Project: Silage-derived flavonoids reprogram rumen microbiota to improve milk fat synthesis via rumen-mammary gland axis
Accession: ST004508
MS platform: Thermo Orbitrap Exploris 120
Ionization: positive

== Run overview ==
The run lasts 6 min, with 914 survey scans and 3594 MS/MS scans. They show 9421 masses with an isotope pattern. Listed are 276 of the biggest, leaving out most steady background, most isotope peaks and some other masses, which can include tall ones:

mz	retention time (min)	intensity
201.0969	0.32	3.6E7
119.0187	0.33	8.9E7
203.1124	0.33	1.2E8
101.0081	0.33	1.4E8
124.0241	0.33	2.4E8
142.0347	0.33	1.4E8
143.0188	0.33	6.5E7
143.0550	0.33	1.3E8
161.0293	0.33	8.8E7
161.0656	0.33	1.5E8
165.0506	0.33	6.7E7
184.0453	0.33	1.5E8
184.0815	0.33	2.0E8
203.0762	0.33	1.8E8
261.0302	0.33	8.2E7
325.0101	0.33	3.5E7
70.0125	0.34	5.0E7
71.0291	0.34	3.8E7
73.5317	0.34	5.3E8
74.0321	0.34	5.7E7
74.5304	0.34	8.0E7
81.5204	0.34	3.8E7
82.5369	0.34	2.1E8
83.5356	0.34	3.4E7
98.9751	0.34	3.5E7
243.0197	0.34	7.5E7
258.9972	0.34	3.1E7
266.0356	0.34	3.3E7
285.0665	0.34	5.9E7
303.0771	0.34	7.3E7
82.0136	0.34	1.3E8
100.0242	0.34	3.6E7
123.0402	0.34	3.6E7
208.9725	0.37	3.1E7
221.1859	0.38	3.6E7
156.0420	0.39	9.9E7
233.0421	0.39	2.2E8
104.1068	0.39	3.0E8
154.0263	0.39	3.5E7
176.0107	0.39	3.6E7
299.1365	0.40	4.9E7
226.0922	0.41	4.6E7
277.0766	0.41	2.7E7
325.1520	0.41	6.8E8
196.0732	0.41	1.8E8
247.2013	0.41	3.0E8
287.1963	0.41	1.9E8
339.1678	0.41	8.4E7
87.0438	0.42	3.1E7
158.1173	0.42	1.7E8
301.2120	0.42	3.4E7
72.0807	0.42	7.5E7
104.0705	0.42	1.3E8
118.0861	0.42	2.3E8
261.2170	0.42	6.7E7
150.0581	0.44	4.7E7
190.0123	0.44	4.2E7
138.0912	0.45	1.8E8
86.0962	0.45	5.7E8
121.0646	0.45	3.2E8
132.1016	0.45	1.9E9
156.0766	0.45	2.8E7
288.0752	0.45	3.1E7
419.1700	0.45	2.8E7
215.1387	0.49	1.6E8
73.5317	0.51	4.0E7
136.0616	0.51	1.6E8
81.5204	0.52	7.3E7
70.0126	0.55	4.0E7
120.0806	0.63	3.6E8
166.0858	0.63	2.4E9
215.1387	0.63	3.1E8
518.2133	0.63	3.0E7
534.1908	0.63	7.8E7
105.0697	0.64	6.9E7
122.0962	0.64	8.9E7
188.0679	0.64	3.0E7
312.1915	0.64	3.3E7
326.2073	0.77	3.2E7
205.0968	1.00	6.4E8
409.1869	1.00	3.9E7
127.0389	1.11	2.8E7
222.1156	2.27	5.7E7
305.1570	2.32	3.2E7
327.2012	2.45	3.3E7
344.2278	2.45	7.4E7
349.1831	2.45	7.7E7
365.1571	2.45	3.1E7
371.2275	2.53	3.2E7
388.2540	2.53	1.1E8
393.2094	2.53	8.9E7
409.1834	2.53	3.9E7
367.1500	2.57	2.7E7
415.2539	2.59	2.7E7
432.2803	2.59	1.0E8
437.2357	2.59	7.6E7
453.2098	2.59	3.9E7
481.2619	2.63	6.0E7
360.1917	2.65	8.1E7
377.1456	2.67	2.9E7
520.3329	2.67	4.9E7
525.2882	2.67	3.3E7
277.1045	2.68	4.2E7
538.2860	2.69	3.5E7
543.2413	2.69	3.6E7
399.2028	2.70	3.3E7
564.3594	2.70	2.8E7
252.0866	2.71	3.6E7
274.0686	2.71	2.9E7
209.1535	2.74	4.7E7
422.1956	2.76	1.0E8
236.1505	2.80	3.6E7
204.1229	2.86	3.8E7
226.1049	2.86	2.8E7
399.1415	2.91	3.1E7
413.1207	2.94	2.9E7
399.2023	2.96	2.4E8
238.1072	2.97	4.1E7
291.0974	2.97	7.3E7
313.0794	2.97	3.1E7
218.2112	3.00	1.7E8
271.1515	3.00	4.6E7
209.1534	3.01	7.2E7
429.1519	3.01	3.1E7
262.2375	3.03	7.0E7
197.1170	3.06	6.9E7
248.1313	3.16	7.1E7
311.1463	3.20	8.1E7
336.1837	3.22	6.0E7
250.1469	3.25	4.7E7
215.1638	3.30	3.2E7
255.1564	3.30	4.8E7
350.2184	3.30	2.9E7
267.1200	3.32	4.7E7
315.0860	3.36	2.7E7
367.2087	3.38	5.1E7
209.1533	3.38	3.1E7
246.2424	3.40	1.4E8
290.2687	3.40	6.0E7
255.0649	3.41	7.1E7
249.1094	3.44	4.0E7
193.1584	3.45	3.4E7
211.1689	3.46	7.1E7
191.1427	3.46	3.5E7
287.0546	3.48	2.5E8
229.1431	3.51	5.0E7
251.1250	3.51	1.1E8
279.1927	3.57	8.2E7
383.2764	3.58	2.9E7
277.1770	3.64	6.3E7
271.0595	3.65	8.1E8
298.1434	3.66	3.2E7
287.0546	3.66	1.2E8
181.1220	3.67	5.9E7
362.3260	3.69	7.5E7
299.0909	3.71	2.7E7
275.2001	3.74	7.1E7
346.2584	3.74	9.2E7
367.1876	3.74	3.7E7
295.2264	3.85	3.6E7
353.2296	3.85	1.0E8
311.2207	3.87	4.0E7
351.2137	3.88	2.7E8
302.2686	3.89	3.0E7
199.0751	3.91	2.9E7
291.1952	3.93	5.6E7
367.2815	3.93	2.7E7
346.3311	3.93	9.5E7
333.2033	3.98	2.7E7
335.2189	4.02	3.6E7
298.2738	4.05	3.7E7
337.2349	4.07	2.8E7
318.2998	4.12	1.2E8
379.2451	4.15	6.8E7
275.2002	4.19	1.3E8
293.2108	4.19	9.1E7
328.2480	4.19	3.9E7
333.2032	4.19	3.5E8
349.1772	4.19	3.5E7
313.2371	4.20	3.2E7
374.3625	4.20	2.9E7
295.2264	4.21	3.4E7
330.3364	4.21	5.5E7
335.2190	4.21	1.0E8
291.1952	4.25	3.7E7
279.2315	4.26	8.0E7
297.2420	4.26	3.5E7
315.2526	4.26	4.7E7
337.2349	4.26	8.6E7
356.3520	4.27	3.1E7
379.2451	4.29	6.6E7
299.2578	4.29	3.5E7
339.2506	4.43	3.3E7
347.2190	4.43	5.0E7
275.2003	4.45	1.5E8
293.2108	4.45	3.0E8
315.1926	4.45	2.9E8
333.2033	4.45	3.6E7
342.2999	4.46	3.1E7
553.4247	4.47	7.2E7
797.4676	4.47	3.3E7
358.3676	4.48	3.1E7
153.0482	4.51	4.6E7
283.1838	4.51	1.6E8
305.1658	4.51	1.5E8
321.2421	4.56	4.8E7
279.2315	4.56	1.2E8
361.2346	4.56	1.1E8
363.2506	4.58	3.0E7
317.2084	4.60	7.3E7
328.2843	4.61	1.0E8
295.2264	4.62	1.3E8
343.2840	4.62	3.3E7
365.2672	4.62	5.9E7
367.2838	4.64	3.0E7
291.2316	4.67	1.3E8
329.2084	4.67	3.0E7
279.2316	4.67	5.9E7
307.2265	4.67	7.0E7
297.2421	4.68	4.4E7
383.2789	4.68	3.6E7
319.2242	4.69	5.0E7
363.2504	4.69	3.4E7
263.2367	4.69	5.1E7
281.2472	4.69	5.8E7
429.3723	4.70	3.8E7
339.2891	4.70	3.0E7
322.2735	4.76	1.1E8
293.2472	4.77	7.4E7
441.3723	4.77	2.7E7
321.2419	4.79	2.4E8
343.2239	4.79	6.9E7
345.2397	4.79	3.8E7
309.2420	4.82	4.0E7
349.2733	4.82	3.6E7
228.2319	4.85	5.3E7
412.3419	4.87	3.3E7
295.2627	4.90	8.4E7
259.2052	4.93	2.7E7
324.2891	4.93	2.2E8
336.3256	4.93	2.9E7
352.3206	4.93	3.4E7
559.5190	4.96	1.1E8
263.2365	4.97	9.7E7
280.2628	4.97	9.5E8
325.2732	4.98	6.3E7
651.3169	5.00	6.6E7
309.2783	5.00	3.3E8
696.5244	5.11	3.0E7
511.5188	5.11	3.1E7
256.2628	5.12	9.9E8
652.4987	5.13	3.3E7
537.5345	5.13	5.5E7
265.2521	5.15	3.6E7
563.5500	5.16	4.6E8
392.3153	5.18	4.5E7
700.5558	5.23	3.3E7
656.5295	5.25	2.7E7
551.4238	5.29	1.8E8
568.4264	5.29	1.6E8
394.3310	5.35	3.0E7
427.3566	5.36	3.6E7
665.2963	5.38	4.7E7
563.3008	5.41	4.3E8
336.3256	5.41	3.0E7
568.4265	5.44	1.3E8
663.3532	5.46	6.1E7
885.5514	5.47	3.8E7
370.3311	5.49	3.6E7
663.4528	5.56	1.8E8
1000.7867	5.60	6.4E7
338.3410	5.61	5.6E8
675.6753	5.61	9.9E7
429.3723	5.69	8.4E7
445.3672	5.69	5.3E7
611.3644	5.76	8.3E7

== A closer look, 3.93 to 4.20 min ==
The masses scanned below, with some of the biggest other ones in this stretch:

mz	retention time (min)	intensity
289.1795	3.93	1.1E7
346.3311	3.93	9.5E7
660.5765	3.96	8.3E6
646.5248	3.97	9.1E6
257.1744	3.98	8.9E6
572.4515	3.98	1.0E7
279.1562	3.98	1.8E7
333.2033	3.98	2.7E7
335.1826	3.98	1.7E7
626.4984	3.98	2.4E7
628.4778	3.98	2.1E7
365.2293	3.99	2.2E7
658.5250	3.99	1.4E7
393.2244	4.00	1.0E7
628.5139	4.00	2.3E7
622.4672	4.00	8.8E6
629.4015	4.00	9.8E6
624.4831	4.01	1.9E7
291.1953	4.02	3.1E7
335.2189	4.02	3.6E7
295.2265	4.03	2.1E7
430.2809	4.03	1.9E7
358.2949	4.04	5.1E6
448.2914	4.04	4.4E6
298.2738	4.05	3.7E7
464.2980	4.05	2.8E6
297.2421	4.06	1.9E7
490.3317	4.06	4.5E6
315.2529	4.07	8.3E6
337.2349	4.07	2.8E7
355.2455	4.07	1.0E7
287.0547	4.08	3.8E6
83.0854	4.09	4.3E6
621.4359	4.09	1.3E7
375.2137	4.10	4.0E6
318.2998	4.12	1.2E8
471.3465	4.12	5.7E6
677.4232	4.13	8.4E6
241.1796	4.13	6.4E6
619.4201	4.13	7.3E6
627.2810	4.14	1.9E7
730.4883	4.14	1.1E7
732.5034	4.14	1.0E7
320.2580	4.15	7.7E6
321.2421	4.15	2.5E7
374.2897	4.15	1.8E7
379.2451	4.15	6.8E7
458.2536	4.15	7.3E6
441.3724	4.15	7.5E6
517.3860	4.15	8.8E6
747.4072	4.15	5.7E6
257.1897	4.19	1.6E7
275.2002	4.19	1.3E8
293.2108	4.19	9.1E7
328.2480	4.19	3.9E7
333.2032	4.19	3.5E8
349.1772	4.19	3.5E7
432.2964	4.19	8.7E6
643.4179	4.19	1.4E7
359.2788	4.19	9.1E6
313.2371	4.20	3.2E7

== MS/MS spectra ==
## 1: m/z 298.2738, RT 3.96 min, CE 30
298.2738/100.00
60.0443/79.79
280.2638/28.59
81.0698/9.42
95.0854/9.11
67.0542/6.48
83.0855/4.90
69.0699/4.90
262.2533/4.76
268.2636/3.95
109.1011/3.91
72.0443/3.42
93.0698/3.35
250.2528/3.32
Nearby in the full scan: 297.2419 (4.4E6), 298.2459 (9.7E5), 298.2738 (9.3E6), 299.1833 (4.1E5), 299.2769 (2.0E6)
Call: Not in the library, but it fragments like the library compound (CCCCCCCCCCCCCCCC(=O)NCC(C)O) offset by -16.0313 = -CH4. Likely C18H35NO2, observed as [M+H]+. The formula is firmer than the structure.
Assigned peaks: 298.2738: precursor; 280.2638: C18H34NO+; 109.1011: C8H13+; 95.0854: C7H11+; 93.0698: C7H9+; 83.0855: C6H11+; 81.0698: C6H9+; 69.0699: C5H9+; 67.0542: C5H7+; 60.0443: C2H6NO+

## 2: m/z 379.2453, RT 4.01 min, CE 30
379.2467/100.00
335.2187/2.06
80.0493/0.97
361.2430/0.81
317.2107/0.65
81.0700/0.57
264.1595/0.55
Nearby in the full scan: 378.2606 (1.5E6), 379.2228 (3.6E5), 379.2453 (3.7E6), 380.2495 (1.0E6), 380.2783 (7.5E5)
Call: Composition C20H36NaO5+; not identified further. Another ion of the same compound would help confirm this.

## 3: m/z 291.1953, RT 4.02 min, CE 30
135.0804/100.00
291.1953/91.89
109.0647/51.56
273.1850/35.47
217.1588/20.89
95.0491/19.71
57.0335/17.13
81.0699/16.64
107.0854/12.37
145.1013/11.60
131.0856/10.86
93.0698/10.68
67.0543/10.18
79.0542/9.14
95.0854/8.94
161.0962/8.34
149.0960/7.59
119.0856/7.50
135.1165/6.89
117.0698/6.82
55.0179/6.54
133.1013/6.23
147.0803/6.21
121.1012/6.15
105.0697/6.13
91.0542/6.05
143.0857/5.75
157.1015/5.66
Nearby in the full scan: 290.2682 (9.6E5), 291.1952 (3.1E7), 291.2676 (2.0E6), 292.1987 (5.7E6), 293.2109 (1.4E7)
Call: Composition C18H27O3+; not identified further.
Assigned peaks: 291.1953: precursor; 273.1850: C18H25O2+; 217.1588: C15H21O+; 161.0962: C11H13O+; 157.1015: C12H13+; 149.0960: C10H13O+; 147.0803: C10H11O+; 145.1013: C11H13+; 143.0857: C11H11+; 135.1165: C10H15+; 135.0804: C9H11O+; 133.1013: C10H13+; 131.0856: C10H11+; 121.1012: C9H13+; 119.0856: C9H11+; 117.0698: C9H9+; 109.0647: C7H9O+; 107.0854: C8H11+; 105.0697: C8H9+; 95.0854: C7H11+; 95.0491: C6H7O+; 93.0698: C7H9+; 91.0542: C7H7+; 81.0699: C6H9+; 79.0542: C6H7+; 67.0543: C5H7+; 57.0335: C3H5O+; 55.0179: C3H3O+

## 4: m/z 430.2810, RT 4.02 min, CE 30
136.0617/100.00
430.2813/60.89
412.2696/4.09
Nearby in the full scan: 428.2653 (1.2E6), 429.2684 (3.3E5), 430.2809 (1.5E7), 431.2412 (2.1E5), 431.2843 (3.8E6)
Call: Tentative composition C23H36N5O3+. Another ion of the same compound would help confirm this.
Assigned peaks: 430.2813: precursor; 412.2696: C23H34N5O2+; 136.0617: C5H6N5+

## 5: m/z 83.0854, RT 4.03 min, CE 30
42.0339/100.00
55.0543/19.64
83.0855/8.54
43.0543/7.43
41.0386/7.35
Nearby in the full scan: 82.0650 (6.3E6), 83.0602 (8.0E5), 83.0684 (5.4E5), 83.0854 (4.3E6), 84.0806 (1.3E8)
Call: Composition C6H11+; not identified further. Much of the strong signal is not assigned to this ion.

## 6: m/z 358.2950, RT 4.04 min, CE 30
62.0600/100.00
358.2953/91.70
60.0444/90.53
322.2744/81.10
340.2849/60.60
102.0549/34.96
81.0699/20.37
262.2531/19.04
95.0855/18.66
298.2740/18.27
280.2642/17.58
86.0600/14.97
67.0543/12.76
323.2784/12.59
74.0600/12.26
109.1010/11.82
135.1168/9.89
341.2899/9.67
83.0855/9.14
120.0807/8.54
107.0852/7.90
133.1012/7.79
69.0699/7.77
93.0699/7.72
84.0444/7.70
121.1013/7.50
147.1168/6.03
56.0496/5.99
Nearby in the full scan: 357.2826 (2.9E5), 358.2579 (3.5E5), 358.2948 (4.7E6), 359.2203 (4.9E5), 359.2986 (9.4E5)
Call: Composition C20H40NO4+; not identified further.
Assigned peaks: 358.2953: precursor; 340.2849: C20H38NO3+; 322.2744: C20H36NO2+; 298.2740: C18H36NO2+; 280.2642: C18H34NO+; 262.2531: C18H32N+; 147.1168: C11H15+; 135.1168: C10H15+; 133.1012: C10H13+; 121.1013: C9H13+; 120.0807: C8H10N+; 109.1010: C8H13+; 107.0852: C8H11+; 102.0549: C4H8NO2+; 95.0855: C7H11+; 93.0699: C7H9+; 86.0600: C4H8NO+; 84.0444: C4H6NO+; 83.0855: C6H11+; 81.0699: C6H9+; 74.0600: C3H8NO+; 69.0699: C5H9+; 67.0543: C5H7+; 62.0600: C2H8NO+; 60.0444: C2H6NO+; 56.0496: C3H6N+

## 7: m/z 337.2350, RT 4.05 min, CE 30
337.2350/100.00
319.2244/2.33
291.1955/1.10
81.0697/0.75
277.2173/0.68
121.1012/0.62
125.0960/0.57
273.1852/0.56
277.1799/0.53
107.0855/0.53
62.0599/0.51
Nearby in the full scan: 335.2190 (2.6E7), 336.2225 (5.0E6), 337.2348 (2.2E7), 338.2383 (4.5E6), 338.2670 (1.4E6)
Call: Losses from the precursor: H2O to 319.2244. By mass alone: 125.0960 C8H13O+, 121.1012 C9H13+, 107.0855 C8H11+, 81.0697 C6H9+, 62.0599 C2H8NO+. No confident formula. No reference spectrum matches.

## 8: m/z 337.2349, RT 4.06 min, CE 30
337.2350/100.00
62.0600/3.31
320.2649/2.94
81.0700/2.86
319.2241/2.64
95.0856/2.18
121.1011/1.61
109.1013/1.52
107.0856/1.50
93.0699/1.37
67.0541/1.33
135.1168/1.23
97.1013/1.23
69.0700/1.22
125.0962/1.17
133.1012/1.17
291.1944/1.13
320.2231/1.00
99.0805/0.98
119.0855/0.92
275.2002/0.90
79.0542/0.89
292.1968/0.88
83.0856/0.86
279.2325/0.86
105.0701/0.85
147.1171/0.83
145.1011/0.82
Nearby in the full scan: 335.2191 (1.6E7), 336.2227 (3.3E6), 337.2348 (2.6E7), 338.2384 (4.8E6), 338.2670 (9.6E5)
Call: Tentative composition C18H34NaO4+. This spectrum alone may not be enough to confirm it.
Assigned peaks: 337.2350: precursor; 319.2241: C18H32NaO3+; 279.2325: C18H31O2+; 147.1171: C11H15+; 145.1011: C11H13+; 135.1168: C10H15+; 133.1012: C10H13+; 125.0962: C8H13O+; 121.1011: C9H13+; 119.0855: C9H11+; 109.1013: C8H13+; 107.0856: C8H11+; 105.0701: C8H9+; 99.0805: C6H11O+; 97.1013: C7H13+; 95.0856: C7H11+; 93.0699: C7H9+; 83.0856: C6H11+; 81.0700: C6H9+; 79.0542: C6H7+; 69.0700: C5H9+; 67.0541: C5H7+

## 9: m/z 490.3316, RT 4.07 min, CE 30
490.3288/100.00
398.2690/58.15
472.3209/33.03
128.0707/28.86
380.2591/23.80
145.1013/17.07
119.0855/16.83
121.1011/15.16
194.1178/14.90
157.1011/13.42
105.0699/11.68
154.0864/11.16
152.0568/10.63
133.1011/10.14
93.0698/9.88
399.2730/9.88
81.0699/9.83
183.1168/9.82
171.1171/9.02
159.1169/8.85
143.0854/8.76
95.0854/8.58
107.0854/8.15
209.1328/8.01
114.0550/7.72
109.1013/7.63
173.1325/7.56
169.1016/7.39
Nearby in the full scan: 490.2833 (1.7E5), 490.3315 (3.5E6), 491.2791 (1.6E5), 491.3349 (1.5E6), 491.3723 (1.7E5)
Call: Level 4: C32H44NO3+.
Assigned peaks: 490.3288: precursor; 472.3209: C32H42NO2+; 398.2690: C25H36NO3+; 380.2591: C25H34NO2+; 209.1328: C16H17+; 194.1178: C11H16NO2+; 183.1168: C14H15+; 173.1325: C13H17+; 171.1171: C13H15+; 169.1016: C13H13+; 159.1169: C12H15+; 157.1011: C12H13+; 154.0864: C8H12NO2+; 145.1013: C11H13+; 143.0854: C11H11+; 133.1011: C10H13+; 128.0707: C6H10NO2+; 121.1011: C9H13+; 119.0855: C9H11+; 114.0550: C5H8NO2+; 109.1013: C8H13+; 107.0854: C8H11+; 105.0699: C8H9+; 95.0854: C7H11+; 93.0698: C7H9+; 81.0699: C6H9+

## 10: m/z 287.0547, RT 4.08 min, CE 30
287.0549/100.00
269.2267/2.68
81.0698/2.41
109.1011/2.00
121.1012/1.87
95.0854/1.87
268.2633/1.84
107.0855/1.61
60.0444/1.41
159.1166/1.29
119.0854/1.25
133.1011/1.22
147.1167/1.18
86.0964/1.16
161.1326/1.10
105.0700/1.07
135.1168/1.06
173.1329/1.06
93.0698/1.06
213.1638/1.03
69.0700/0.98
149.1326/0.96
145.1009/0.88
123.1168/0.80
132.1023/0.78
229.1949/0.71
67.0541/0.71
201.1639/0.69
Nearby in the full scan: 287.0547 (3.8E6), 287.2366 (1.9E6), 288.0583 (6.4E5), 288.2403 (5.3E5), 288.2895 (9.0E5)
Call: By mass alone: 132.1023 C6H14NO2+, 105.0700 C8H9+, 86.0964 C5H12N+, 81.0698 C6H9+, 69.0700 C5H9+, 67.0541 C5H7+, 60.0444 C2H6NO+. Often a marker: 86.0964 (leucine or isoleucine immonium); isomers are possible. No confident formula. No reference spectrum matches.

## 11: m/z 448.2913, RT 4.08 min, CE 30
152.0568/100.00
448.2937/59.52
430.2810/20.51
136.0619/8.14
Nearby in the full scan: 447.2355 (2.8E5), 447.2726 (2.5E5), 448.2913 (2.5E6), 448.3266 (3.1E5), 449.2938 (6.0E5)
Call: Likely formula C23H37N5O4 ([M+H]+, ion C23H38N5O4+).
Structure candidates for C23H37N5O4 [M+H]+, most likely first: O=C(O)CCCCCCCCCCCCCCCCC(=O)Nc1nc2[nH]cnc2c(=O)[nH]1 (in silico) 0.18; none of these 0.82
Assigned peaks: 448.2937: precursor; 430.2810: C23H36N5O3+; 152.0568: C5H6N5O+; 136.0619: C5H6N5+

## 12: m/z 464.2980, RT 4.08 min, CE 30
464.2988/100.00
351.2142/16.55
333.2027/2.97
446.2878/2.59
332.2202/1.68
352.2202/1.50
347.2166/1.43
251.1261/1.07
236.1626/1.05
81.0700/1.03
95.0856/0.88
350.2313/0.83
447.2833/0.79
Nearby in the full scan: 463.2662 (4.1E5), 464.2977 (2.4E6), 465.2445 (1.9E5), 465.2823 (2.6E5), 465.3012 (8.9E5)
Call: Likely formula C24H43NO6 ([M+Na]+, ion C24H43NNaO6+).
Assigned peaks: 464.2988: precursor; 446.2878: C24H41NNaO5+; 351.2142: C18H32NaO5+; 350.2313: C20H32NO4+; 333.2027: C18H30NaO4+; 332.2202: C18H31NNaO3+; 251.1261: C12H20NaO4+; 236.1626: C12H23NNaO2+; 95.0856: C7H11+; 81.0700: C6H9+

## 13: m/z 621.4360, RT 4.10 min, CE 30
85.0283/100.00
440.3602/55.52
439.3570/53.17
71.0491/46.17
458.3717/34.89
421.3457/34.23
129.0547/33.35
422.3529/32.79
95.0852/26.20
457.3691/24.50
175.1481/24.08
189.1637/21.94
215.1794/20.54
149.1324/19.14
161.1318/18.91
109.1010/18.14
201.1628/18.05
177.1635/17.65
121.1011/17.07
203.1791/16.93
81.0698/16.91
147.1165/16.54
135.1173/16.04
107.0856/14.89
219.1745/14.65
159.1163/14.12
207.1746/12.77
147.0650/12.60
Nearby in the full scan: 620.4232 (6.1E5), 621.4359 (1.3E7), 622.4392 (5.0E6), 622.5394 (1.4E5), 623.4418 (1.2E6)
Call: Likely formula C36H60O8 ([M+H]+, ion C36H61O8+). Likely class: Prenol lipids.
Assigned peaks: 439.3570: C30H47O2+; 422.3529: C30H46O+•; 219.1745: C15H23O+; 215.1794: C16H23+; 207.1746: C14H23O+; 203.1791: C15H23+; 201.1628: C15H21+; 189.1637: C14H21+; 177.1635: C13H21+; 175.1481: C13H19+; 161.1318: C12H17+; 159.1163: C12H15+; 149.1324: C11H17+; 147.1165: C11H15+; 147.0650: C6H11O4+; 135.1173: C10H15+; 129.0547: C6H9O3+; 121.1011: C9H13+; 109.1010: C8H13+; 107.0856: C8H11+; 95.0852: C7H11+; 85.0283: C4H5O2+; 81.0698: C6H9+; 71.0491: C4H7O+

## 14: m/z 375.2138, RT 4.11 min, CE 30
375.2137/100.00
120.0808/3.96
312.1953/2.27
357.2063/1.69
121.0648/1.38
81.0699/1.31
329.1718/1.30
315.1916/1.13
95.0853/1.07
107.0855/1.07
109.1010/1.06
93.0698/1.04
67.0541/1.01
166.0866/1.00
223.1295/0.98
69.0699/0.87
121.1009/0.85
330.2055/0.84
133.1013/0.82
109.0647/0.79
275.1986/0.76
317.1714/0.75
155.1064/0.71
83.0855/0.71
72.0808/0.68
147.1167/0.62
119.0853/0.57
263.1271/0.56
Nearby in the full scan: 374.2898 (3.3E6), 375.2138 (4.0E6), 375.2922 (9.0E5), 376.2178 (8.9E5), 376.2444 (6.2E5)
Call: Losses from the precursor: C2H6O to 329.1718. By mass alone: 166.0866 C9H12NO2+, 155.1064 C9H15O2+, 147.1167 C11H15+, 133.1013 C10H13+, 121.1009 C9H13+, 121.0648 C8H9O+, 120.0808 C8H10N+, 119.0853 C9H11+, 109.1010 C8H13+, 109.0647 C7H9O+, 107.0855 C8H11+, 95.0853 C7H11+, 93.0698 C7H9+, 83.0855 C6H11+, 81.0699 C6H9+, 72.0808 C4H10N+, 69.0699 C5H9+, 67.0541 C5H7+. Often a marker: 120.0808 (phenylalanine immonium); isomers are possible. No confident formula. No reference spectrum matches.

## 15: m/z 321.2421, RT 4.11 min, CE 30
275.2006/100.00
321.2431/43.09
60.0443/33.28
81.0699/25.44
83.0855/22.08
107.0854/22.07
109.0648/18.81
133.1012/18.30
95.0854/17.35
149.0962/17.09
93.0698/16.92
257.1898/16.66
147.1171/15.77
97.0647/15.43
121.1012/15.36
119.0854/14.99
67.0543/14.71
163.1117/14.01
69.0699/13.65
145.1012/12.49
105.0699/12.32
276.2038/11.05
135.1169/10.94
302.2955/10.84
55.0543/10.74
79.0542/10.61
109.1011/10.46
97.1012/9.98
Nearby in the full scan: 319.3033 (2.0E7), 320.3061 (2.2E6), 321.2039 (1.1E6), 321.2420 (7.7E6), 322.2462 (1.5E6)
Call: Tentatively the lipid FA 18:4;O ethyl ester (C20H32O3, [M+H]+).
Assigned peaks: 321.2431: precursor; 275.2006: C18H27O2+; 257.1898: C18H25O+; 163.1117: C11H15O+; 149.0962: C10H13O+; 147.1171: C11H15+; 145.1012: C11H13+; 135.1169: C10H15+; 133.1012: C10H13+; 121.1012: C9H13+; 119.0854: C9H11+; 109.1011: C8H13+; 109.0648: C7H9O+; 107.0854: C8H11+; 105.0699: C8H9+; 97.1012: C7H13+; 97.0647: C6H9O+; 95.0854: C7H11+; 93.0698: C7H9+; 83.0855: C6H11+; 81.0699: C6H9+; 79.0542: C6H7+; 69.0699: C5H9+; 67.0543: C5H7+; 55.0543: C4H7+

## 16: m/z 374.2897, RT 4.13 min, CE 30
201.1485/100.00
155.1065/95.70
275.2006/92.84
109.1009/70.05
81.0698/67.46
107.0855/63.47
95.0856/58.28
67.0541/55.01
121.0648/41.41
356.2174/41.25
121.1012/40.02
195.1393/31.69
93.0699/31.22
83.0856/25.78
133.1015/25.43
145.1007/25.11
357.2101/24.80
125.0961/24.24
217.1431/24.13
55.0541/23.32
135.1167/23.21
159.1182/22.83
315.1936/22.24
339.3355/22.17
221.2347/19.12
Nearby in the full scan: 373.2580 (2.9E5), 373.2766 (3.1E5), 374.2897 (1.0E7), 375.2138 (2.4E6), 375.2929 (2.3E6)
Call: Likely formula C20H36O5 ([M+NH4]+, ion C20H40NO5+).
Assigned peaks: 275.2006: C18H27O2+; 217.1431: C11H21O4+; 201.1485: C11H21O3+; 155.1065: C9H15O2+; 145.1007: C11H13+; 135.1167: C10H15+; 133.1015: C10H13+; 125.0961: C8H13O+; 121.1012: C9H13+; 121.0648: C8H9O+; 109.1009: C8H13+; 107.0855: C8H11+; 95.0856: C7H11+; 93.0699: C7H9+; 83.0856: C6H11+; 81.0698: C6H9+; 67.0541: C5H7+; 55.0541: C4H7+

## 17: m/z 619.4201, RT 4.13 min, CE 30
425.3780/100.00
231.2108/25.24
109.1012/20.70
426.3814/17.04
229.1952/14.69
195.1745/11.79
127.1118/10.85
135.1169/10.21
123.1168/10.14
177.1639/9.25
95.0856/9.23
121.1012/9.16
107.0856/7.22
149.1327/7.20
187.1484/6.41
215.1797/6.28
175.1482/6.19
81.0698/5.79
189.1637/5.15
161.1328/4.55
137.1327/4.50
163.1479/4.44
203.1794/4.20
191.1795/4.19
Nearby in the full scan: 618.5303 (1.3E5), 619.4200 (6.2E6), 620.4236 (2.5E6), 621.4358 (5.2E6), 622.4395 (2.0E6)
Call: Composition C36H59O8+; not identified further.
Assigned peaks: 425.3780: C30H49O+; 231.2108: C17H27+; 229.1952: C17H25+; 215.1797: C16H23+; 203.1794: C15H23+; 195.1745: C13H23O+; 191.1795: C14H23+; 189.1637: C14H21+; 187.1484: C14H19+; 177.1639: C13H21+; 175.1482: C13H19+; 163.1479: C12H19+; 161.1328: C12H17+; 149.1327: C11H17+; 137.1327: C10H17+; 135.1169: C10H15+; 127.1118: C8H15O+; 123.1168: C9H15+; 121.1012: C9H13+; 109.1012: C8H13+; 107.0856: C8H11+; 95.0856: C7H11+; 81.0698: C6H9+

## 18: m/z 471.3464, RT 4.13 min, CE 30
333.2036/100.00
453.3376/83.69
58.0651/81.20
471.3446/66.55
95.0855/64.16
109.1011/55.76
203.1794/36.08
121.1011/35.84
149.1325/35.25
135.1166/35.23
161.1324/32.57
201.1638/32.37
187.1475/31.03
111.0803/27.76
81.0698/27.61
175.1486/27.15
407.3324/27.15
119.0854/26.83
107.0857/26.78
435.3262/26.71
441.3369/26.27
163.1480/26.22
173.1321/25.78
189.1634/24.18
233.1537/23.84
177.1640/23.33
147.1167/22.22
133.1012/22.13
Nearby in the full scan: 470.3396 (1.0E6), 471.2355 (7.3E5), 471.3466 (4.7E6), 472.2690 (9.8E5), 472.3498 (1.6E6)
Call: Composition C30H47O4+; not identified further.
Assigned peaks: 471.3446: precursor; 453.3376: C30H45O3+; 441.3369: C29H45O3+; 435.3262: C30H43O2+; 233.1537: C15H21O2+; 203.1794: C15H23+; 201.1638: C15H21+; 189.1634: C14H21+; 187.1475: C14H19+; 177.1640: C13H21+; 175.1486: C13H19+; 173.1321: C13H17+; 163.1480: C12H19+; 161.1324: C12H17+; 149.1325: C11H17+; 147.1167: C11H15+; 135.1166: C10H15+; 133.1012: C10H13+; 121.1011: C9H13+; 119.0854: C9H11+; 111.0803: C7H11O+; 109.1011: C8H13+; 107.0857: C8H11+; 95.0855: C7H11+; 81.0698: C6H9+

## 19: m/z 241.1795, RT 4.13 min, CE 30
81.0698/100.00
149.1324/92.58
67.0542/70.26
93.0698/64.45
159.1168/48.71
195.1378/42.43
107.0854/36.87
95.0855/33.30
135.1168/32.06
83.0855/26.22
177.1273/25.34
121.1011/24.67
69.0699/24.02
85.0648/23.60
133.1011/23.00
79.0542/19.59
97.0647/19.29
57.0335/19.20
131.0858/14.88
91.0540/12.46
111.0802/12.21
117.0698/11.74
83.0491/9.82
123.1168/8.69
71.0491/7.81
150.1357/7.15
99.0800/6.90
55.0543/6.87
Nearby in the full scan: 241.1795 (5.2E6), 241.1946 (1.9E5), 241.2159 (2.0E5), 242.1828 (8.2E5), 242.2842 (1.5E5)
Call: Composition C14H25O3+; not identified further.
Assigned peaks: 195.1378: C12H19O2+; 177.1273: C12H17O+; 159.1168: C12H15+; 149.1324: C11H17+; 135.1168: C10H15+; 131.0858: C10H11+; 123.1168: C9H15+; 121.1011: C9H13+; 117.0698: C9H9+; 111.0802: C7H11O+; 107.0854: C8H11+; 99.0800: C6H11O+; 97.0647: C6H9O+; 95.0855: C7H11+; 93.0698: C7H9+; 91.0540: C7H7+; 85.0648: C5H9O+; 83.0855: C6H11+; 83.0491: C5H7O+; 81.0698: C6H9+; 79.0542: C6H7+; 71.0491: C4H7O+; 69.0699: C5H9+; 67.0542: C5H7+; 57.0335: C3H5O+; 55.0543: C4H7+

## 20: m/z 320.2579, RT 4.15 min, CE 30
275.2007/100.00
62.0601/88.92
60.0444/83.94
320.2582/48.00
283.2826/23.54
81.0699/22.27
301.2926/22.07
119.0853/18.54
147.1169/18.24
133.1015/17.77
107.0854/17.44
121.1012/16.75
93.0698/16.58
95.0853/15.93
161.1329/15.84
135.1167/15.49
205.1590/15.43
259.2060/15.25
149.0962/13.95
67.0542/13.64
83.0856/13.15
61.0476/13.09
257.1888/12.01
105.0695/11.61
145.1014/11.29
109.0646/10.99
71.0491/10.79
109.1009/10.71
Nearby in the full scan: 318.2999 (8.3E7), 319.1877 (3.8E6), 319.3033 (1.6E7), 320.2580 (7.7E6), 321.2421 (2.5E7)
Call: Lipid: NAE 18:4 (C20H33NO2, [M+H]+).
Assigned peaks: 320.2582: precursor; 275.2007: C18H27O2+; 259.2060: C18H27O+; 205.1590: C14H21O+; 161.1329: C12H17+; 149.0962: C10H13O+; 147.1169: C11H15+; 145.1014: C11H13+; 135.1167: C10H15+; 133.1015: C10H13+; 121.1012: C9H13+; 119.0853: C9H11+; 109.1009: C8H13+; 109.0646: C7H9O+; 107.0854: C8H11+; 105.0695: C8H9+; 95.0853: C7H11+; 93.0698: C7H9+; 83.0856: C6H11+; 81.0699: C6H9+; 71.0491: C4H7O+; 67.0542: C5H7+; 62.0601: C2H8NO+; 60.0444: C2H6NO+

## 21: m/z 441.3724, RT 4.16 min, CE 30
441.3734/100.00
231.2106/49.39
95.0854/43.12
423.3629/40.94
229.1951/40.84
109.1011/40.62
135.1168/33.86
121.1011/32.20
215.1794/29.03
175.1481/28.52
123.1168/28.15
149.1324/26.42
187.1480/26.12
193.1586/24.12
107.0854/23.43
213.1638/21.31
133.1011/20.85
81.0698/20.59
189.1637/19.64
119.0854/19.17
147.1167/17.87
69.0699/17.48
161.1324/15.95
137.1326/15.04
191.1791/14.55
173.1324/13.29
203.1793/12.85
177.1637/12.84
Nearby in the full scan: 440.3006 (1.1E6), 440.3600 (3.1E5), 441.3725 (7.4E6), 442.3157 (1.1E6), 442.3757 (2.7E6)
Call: Composition C30H49O2+; not identified further. Likely class: Prenol lipids.
Assigned peaks: 441.3734: precursor; 423.3629: C30H47O+; 231.2106: C17H27+; 229.1951: C17H25+; 215.1794: C16H23+; 213.1638: C16H21+; 203.1793: C15H23+; 193.1586: C13H21O+; 191.1791: C14H23+; 189.1637: C14H21+; 187.1480: C14H19+; 177.1637: C13H21+; 175.1481: C13H19+; 173.1324: C13H17+; 161.1324: C12H17+; 149.1324: C11H17+; 147.1167: C11H15+; 137.1326: C10H17+; 135.1168: C10H15+; 133.1011: C10H13+; 123.1168: C9H15+; 121.1011: C9H13+; 119.0854: C9H11+; 109.1011: C8H13+; 107.0854: C8H11+; 95.0854: C7H11+; 81.0698: C6H9+; 69.0699: C5H9+

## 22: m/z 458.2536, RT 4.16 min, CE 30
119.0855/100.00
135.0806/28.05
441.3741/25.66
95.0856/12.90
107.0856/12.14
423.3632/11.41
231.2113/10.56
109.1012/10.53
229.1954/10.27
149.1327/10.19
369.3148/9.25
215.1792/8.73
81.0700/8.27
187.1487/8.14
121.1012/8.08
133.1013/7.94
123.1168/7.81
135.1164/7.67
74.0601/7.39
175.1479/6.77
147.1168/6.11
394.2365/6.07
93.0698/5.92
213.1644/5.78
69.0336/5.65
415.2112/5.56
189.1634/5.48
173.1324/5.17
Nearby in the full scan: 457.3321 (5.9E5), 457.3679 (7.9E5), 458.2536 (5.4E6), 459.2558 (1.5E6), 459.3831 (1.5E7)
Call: Tentative formulas, best first: C26H36NO6+ 0.74. Assuming C26H36NO6+: fragments: 415.2112 C24H31O6+, 394.2365 C25H32NO3+, 231.2113 C17H27+, 229.1954 C17H25+, 215.1792 C16H23+, 213.1644 C16H21+, 189.1634 C14H21+, 187.1487 C14H19+, 175.1479 C13H19+, 173.1324 C13H17+, 149.1327 C11H17+, 147.1168 C11H15+, 135.1164 C10H15+, 135.0806 C9H11O+, 133.1013 C10H13+, 123.1168 C9H15+, 121.1012 C9H13+, 119.0855 C9H11+, 109.1012 C8H13+, 107.0856 C8H11+, 95.0856 C7H11+, 93.0698 C7H9+, 81.0700 C6H9+, 74.0601 C3H8NO+, 69.0336 C4H5O+. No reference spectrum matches.

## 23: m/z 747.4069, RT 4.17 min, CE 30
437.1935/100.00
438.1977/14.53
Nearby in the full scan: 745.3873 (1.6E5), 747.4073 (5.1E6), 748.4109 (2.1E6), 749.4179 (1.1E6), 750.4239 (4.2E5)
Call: No confident formula. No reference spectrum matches.

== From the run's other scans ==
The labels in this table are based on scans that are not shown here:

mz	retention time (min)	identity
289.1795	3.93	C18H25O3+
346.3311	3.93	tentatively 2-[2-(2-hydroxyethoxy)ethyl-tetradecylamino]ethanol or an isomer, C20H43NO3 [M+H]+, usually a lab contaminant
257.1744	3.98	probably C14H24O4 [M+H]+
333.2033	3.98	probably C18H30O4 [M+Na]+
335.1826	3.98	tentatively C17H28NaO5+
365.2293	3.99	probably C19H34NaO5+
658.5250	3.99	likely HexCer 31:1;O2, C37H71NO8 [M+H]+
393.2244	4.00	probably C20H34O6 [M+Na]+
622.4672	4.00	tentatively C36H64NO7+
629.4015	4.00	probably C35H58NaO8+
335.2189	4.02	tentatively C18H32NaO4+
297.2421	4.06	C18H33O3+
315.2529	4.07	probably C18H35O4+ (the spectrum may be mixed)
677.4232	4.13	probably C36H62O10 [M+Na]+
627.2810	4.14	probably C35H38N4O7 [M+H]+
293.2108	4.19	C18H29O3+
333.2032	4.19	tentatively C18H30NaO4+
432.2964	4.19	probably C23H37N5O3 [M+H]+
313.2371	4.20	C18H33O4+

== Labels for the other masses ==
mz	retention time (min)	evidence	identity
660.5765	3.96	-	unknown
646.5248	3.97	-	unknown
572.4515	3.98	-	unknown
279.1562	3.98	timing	probably [M+Na]+ of the molecule that gives 257.1744 (C14H24O4)
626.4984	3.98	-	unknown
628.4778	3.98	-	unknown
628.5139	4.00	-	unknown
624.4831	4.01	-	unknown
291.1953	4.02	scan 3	C18H27O3+
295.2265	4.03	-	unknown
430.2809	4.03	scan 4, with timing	probably [M+H-H2O]+ of the molecule that gives 448.2914 (C23H37N5O4)
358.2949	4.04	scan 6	C20H40NO4+
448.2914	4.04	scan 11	probably C23H37N5O4 [M+H]+
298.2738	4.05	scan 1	probably C18H35NO2 [M+H]+
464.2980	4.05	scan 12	probably C24H43NO6 [M+Na]+
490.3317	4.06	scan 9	C32H44NO3+
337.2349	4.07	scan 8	tentatively C18H34NaO4+
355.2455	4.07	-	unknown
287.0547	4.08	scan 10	unknown
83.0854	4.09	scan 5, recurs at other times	probably C6H11+ (the spectrum may be mixed) (perhaps background, or a peak's tail)
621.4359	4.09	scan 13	probably C36H60O8 [M+H]+
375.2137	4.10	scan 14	unknown
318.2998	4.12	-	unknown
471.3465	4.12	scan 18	C30H47O4+
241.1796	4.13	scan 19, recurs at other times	C14H25O3+ (perhaps background, or a peak's tail)
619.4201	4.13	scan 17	C36H59O8+
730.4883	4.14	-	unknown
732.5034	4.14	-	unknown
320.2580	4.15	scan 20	NAE 18:4, C20H33NO2 [M+H]+
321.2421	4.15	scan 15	tentatively FA 18:4;O ethyl ester, C20H32O3 [M+H]+
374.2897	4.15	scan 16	probably C20H36O5 [M+NH4]+
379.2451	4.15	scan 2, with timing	probably [M+Na]+ of the molecule that gives 374.2897 (C20H36O5)
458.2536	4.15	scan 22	unknown
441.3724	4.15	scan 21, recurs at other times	C30H49O2+ (perhaps background, or a peak's tail)
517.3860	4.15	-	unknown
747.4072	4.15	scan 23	unknown
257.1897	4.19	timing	probably [M+H-2H2O]+ of the molecule that gives 293.2108 (C18H28O3)
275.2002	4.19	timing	probably [M+H-H2O]+ of the molecule that gives 293.2108 (C18H28O3)
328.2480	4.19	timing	probably [M+NH4]+ of the molecule that gives 333.2032 (tentatively C18H30O4)
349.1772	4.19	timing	probably [M+K]+ of the molecule that gives 333.2032 (tentatively C18H30O4)
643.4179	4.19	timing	probably [2M+Na]+ of the molecule that gives 333.2032 (tentatively C18H30O4)
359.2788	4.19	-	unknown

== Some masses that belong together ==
- At 3.98 min, 2 masses probably come from one molecule, C14H24O4: 257.1744 [M+H]+ and 279.1562 [M+Na]+.
- At 4.04 min, 2 masses probably come from one molecule, C23H37N5O4: 448.2914 [M+H]+ and 430.2809 [M+H-H2O]+.
- At 4.15 min, 2 masses probably come from one molecule, C20H36O5: 374.2897 [M+NH4]+ and 379.2451 [M+Na]+.
- At 4.19 min, 4 masses probably come from one molecule, C18H30O4: 333.2032 [M+Na]+, 328.2480 [M+NH4]+, 349.1772 [M+K]+ and 643.4179 [2M+Na]+.
- At 4.19 min, 3 masses probably come from one molecule, C18H28O3: 293.2108 [M+H]+, 275.2002 [M+H-H2O]+ and 257.1897 [M+H-2H2O]+.